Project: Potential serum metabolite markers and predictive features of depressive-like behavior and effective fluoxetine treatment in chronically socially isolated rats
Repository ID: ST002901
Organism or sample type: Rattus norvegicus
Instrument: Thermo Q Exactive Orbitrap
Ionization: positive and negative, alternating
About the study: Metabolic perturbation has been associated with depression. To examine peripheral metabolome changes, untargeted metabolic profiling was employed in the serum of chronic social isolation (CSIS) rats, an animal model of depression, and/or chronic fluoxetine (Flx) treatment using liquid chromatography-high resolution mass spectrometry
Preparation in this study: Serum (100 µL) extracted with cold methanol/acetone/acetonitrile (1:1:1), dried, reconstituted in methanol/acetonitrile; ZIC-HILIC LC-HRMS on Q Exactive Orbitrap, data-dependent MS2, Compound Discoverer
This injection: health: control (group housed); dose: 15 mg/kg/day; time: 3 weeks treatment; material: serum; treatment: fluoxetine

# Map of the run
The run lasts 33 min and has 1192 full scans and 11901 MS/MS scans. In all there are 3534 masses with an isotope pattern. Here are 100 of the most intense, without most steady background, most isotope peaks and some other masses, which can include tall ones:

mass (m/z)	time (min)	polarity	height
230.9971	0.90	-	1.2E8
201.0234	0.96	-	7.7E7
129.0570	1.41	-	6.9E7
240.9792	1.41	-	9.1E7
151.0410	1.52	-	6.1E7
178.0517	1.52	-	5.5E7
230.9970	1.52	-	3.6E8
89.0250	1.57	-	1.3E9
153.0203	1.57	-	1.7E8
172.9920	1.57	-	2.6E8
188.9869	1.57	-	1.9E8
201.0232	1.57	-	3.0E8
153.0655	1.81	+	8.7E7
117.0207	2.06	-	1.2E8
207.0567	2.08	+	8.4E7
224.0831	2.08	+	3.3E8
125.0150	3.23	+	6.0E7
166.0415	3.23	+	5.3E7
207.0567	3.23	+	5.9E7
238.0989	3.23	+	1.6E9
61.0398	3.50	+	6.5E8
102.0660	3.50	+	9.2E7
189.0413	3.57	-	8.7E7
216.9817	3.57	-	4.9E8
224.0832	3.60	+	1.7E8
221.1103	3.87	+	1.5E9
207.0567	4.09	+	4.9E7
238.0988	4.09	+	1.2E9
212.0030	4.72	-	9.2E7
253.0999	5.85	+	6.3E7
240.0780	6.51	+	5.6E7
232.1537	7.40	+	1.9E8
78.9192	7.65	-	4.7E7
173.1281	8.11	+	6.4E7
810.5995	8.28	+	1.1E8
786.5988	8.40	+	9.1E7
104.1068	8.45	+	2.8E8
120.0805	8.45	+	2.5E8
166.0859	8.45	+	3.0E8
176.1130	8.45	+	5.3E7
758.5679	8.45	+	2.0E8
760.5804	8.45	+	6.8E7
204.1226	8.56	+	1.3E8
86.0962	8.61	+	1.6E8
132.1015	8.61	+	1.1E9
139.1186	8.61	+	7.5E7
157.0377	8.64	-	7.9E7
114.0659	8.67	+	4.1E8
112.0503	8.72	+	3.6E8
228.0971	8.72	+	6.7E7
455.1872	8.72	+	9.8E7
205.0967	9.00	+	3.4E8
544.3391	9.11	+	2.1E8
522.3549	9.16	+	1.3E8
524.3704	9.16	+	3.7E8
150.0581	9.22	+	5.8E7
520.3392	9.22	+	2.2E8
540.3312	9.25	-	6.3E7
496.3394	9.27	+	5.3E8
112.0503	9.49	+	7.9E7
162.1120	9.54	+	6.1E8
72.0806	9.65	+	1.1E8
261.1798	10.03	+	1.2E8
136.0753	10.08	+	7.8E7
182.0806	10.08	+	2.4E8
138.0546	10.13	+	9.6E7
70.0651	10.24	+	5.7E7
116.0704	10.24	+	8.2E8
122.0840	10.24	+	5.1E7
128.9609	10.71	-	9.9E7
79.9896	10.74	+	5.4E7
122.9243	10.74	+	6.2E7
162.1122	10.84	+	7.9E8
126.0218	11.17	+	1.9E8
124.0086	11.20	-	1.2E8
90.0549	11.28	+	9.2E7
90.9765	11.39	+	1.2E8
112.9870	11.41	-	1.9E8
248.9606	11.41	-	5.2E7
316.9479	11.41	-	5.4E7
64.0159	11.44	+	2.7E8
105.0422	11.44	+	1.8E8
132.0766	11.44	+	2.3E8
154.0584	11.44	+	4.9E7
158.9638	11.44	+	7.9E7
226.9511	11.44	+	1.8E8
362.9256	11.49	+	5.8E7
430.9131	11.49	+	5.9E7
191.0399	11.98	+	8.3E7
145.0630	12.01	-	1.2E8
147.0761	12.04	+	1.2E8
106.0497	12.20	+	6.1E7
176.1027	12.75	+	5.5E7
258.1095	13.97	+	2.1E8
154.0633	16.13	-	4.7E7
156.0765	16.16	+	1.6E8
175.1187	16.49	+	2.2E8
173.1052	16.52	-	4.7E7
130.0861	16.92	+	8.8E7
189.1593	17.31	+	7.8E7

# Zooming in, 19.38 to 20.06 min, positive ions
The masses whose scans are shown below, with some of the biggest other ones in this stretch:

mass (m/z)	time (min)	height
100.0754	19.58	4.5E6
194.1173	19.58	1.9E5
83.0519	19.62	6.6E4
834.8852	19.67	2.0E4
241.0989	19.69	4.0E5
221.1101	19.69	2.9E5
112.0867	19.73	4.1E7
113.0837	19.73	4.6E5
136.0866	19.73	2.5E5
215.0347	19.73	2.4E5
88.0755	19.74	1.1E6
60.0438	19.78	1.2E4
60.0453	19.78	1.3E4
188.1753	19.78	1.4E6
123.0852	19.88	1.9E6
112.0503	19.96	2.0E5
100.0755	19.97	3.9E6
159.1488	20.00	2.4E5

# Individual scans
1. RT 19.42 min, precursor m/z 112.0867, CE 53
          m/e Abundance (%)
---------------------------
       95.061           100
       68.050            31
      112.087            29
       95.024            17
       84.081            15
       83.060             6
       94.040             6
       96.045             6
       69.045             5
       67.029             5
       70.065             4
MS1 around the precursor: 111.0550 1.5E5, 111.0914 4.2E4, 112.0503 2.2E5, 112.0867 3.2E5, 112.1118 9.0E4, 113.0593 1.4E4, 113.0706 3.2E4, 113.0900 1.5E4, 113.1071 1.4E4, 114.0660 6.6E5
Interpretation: Histamine, NCCc1c[nH]cn1; C5H9N3, [M+H]+. No standard was run. Confidence 0.92. Class: Organonitrogen compounds.
Possible structures for C5H9N3 [M+H]+ (probability): Histamine, NCCc1c[nH]cn1, p=0.92; something else, p=0.08
Peak assignments: 67.029 = C3H3N2+ (C2H7N lost); 68.050 = C4H6N+ (CH4N2 lost); 69.045 = C3H5N2+ (C2H5N lost); 70.065 = C4H8N+ (CH2N2 lost); 83.060 = C4H7N2+ (CH3N lost); 95.061 = C5H7N2+ (NH3 lost); 112.087 = precursor

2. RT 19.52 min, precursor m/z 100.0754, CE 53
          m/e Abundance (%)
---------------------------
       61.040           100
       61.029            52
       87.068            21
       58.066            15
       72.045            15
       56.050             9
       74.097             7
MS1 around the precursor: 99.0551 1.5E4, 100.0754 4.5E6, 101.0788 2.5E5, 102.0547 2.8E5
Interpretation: Ion formula C5H10NO+; adduct and structure open. Much of the strong signal is not assigned to this ion.

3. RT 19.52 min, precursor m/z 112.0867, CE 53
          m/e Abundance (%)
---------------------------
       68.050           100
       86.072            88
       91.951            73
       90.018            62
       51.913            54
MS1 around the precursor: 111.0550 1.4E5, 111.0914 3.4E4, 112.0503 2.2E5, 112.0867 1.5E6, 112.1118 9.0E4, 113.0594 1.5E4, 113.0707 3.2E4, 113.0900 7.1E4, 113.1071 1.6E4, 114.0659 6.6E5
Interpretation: Ion formula C5H10N3+; adduct and structure open. Possibly formed in the source. Much of the strong signal is not assigned to this ion.

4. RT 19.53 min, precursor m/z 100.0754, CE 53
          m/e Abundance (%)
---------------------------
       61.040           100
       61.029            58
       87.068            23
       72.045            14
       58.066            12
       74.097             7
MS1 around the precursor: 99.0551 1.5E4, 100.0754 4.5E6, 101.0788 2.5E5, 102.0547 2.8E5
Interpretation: Ion formula C5H10NO+; adduct and structure open. Much of the strong signal is not assigned to this ion.

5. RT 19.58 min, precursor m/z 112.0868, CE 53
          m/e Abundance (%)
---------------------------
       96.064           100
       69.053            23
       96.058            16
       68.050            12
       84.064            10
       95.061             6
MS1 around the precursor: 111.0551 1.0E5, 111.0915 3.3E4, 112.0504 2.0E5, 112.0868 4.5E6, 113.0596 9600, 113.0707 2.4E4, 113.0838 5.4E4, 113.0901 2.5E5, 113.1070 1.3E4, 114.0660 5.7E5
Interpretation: Ion formula C5H10N3+; adduct and structure open. Much of the strong signal is not assigned to this ion.

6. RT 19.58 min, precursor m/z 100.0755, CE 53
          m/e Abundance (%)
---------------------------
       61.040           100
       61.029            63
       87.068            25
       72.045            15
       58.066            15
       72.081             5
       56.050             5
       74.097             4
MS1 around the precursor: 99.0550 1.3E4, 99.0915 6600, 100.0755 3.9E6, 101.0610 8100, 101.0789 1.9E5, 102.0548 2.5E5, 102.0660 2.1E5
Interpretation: Ion formula C5H10NO+; adduct and structure open. Much of the strong signal is not assigned to this ion.

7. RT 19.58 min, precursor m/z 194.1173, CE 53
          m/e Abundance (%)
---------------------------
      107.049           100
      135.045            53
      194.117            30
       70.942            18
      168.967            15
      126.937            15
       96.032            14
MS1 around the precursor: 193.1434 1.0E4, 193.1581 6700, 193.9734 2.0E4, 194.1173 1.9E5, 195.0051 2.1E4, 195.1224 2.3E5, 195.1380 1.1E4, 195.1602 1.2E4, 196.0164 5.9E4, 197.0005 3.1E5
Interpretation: Losses from the precursor: C3H9N to 135.045. No formula scored well. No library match.

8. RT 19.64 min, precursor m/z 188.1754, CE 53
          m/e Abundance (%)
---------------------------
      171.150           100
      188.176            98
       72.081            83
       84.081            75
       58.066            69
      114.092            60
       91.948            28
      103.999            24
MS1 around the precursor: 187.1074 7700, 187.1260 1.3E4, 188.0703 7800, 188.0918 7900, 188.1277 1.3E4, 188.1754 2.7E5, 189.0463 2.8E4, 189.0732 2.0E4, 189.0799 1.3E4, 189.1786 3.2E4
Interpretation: Formula C9H21N3O, ion [M+H]+. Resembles N8-Acetylspermidine (CC(O)=NCCCCNCCCN) but not peak for peak; possibly an isomer.
Peak assignments: 58.066 = C3H8N+; 72.081 = C4H10N+; 84.081 = C5H10N+; 114.092 = C6H12NO+ (C3H10N2 lost); 171.150 = C9H19N2O+ (NH3 lost); 188.176 = precursor

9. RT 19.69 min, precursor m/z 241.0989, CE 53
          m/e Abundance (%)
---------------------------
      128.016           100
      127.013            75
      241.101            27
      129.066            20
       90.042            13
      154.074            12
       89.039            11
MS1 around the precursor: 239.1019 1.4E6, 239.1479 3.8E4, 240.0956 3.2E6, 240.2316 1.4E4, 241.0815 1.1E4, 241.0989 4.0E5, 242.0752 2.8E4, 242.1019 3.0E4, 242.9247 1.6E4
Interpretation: No formula scored well. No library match.

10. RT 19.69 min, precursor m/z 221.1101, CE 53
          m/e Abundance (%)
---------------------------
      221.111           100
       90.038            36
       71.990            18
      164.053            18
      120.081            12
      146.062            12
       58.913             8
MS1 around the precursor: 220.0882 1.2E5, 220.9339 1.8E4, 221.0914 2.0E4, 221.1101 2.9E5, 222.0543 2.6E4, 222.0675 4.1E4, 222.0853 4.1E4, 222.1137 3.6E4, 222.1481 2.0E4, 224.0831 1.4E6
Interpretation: [M+H]+ of C12H16N2S; probably Xylazine, Cc1cccc(C)c1NC1=NCCCS1 or a near isomer. Confidence 0.79. Class: Benzene and substituted derivatives.
Possible structures for C12H16N2S [M+H]+ (probability): Xylazine, Cc1cccc(C)c1NC1=NCCCS1, p=0.42; N-(2,4-dimethylphenyl)-5,6-dihydro-4H-1,3-thiazin-2-amine, Cc1ccc(NC2=NCCCS2)c(C)c1, p=0.08; something else, p=0.50
Peak assignments: 71.990 = C2H2NS+; 90.038 = C3H8NS+; 120.081 = C8H10N+; 164.053 = C9H10NS+ (C3H7N lost); 221.111 = precursor

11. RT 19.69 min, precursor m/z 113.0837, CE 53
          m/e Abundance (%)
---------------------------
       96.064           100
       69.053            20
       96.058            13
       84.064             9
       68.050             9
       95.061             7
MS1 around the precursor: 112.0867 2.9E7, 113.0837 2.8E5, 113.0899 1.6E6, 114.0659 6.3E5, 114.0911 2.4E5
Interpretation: No formula scored well. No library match. The spectrum may be mixed.

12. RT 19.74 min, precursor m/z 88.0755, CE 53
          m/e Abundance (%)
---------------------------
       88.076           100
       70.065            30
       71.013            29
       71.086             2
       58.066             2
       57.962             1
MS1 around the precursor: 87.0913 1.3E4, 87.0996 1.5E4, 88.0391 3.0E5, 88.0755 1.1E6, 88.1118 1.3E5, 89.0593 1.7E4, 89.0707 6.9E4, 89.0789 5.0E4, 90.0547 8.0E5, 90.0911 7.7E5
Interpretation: Likely formula C4H9NO ([M+H]+, ion C4H10NO+). Confidence 0.93.
Possible structures for C4H9NO [M+H]+ (probability): 2-(1-Aziridinyl)ethanol, OCCN1CC1, p=0.17; pyrrolidin-3-ol, OC1CCNC1, p=0.06; Morpholine, C1COCCN1, p=0.06; 3-aminobutan-2-one, CC(=O)C(C)N, p=0.04; something else, p=0.67
Peak assignments: 58.066 = C3H8N+ (CH2O lost); 70.065 = C4H8N+ (H2O lost); 88.076 = precursor

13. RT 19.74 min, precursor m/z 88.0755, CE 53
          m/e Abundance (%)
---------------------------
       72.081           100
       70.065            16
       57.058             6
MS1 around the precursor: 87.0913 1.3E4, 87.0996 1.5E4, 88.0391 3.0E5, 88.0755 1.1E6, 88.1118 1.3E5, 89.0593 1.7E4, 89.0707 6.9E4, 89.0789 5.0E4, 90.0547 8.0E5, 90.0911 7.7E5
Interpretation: Likely formula C4H9NO ([M+H]+, ion C4H10NO+).

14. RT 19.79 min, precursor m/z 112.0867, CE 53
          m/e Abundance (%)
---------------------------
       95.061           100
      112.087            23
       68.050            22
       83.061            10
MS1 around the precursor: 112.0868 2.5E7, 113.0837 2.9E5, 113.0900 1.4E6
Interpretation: Histamine, C5H9N3, [M+H]+, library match (level 2). SMILES NCCc1c[nH]cn1. Compound class: Organic nitrogen compounds > Organonitrogen compounds.
Peak assignments: 68.050 = C4H6N+ (CH4N2 lost); 83.061 = C4H7N2+ (CH3N lost); 95.061 = C5H7N2+ (NH3 lost); 112.087 = precursor

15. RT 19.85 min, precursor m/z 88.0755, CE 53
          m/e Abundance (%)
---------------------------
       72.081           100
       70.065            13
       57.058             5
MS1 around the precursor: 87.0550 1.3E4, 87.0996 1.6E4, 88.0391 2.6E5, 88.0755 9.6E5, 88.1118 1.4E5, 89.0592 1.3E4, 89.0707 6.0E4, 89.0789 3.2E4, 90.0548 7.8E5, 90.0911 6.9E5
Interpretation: Likely formula C4H9NO ([M+H]+, ion C4H10NO+).

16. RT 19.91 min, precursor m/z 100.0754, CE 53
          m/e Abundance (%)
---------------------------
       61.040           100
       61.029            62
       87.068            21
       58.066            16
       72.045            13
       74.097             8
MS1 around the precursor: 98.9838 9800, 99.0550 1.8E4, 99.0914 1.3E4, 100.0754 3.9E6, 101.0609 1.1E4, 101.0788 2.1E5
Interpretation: Ion formula C5H10NO+; adduct and structure open. A better scan would help confirm this. Much of the strong signal is not assigned to this ion.

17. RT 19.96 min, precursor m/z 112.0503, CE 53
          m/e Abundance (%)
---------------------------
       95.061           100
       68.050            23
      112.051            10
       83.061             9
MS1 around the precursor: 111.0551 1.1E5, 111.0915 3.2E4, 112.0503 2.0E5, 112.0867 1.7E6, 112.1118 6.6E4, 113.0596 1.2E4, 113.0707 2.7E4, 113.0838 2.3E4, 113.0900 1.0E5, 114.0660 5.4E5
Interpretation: Ion formula C4H6N3O+; adduct and structure open. Much of the strong signal is not assigned to this ion. The spectrum may be mixed.

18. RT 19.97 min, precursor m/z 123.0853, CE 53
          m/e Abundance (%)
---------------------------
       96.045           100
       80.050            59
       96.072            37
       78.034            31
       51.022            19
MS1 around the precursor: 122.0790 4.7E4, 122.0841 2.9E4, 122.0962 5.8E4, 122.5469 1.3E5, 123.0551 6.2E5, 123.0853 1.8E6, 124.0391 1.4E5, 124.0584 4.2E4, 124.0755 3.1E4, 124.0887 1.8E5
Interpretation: No formula scored well. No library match.

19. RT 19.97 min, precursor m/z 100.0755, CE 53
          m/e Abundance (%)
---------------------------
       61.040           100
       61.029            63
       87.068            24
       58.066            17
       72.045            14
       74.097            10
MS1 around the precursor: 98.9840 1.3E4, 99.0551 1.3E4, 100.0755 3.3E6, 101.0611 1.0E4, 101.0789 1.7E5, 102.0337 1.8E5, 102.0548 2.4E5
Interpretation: Ion formula C5H10NO+; adduct and structure open. Much of the strong signal is not assigned to this ion.

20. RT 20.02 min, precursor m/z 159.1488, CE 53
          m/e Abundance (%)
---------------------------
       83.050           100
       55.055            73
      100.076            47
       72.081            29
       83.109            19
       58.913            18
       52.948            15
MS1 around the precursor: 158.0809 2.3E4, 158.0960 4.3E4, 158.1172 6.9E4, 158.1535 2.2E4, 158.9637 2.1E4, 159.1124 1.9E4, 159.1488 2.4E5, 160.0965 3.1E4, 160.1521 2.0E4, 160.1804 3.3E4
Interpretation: Ion formula C8H19N2O+; adduct and structure open. Confidence 1.00.
Possible structures for C8H19N2O [M]+ (probability): (5-amino-5-oxopentyl)-trimethylazanium, C[N+](C)(C)CCCCC(N)=O, p=0.07; (5-amino-5-oxopentan-2-yl)-trimethylazanium, CC(CCC(N)=O)[N+](C)(C)C, p=0.04; CC(CC(N)=O)C[N+](C)(C)C (in silico), p=0.03; something else, p=0.86
Peak assignments: 55.055 = C4H7+; 72.081 = C4H10N+ (C4H9NO lost); 83.050 = C5H7O+; 100.076 = C5H10NO+ (C3H9N lost)

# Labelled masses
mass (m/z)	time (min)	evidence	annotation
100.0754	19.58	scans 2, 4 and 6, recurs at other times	probably C5H10NO+ (the spectrum may be mixed) (perhaps background, or a peak's tail)
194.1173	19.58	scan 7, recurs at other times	unassigned (perhaps background, or a peak's tail)
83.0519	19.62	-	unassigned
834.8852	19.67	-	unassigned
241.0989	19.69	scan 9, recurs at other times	unassigned (perhaps background, or a peak's tail)
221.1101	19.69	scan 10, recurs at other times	likely Xylazine or an isomer, C12H16N2S [M+H]+ (perhaps background, or a peak's tail)
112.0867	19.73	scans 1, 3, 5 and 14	Histamine, C5H9N3 [M+H]+
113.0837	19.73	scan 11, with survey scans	probably an isotope peak of 112.0867
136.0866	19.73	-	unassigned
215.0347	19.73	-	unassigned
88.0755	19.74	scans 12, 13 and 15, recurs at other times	probably C4H9NO [M+H]+ (perhaps background, or a peak's tail)
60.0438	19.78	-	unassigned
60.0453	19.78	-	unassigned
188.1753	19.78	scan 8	tentatively N8-Acetylspermidine or an isomer, C9H21N3O [M+H]+
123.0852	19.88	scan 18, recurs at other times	unassigned (perhaps background, or a peak's tail)
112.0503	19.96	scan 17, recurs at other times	probably C4H6N3O+ (the spectrum may be mixed) (perhaps background, or a peak's tail)
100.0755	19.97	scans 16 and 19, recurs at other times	probably C5H10NO+ (the spectrum may be mixed) (perhaps background, or a peak's tail)
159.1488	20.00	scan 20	C8H19N2O+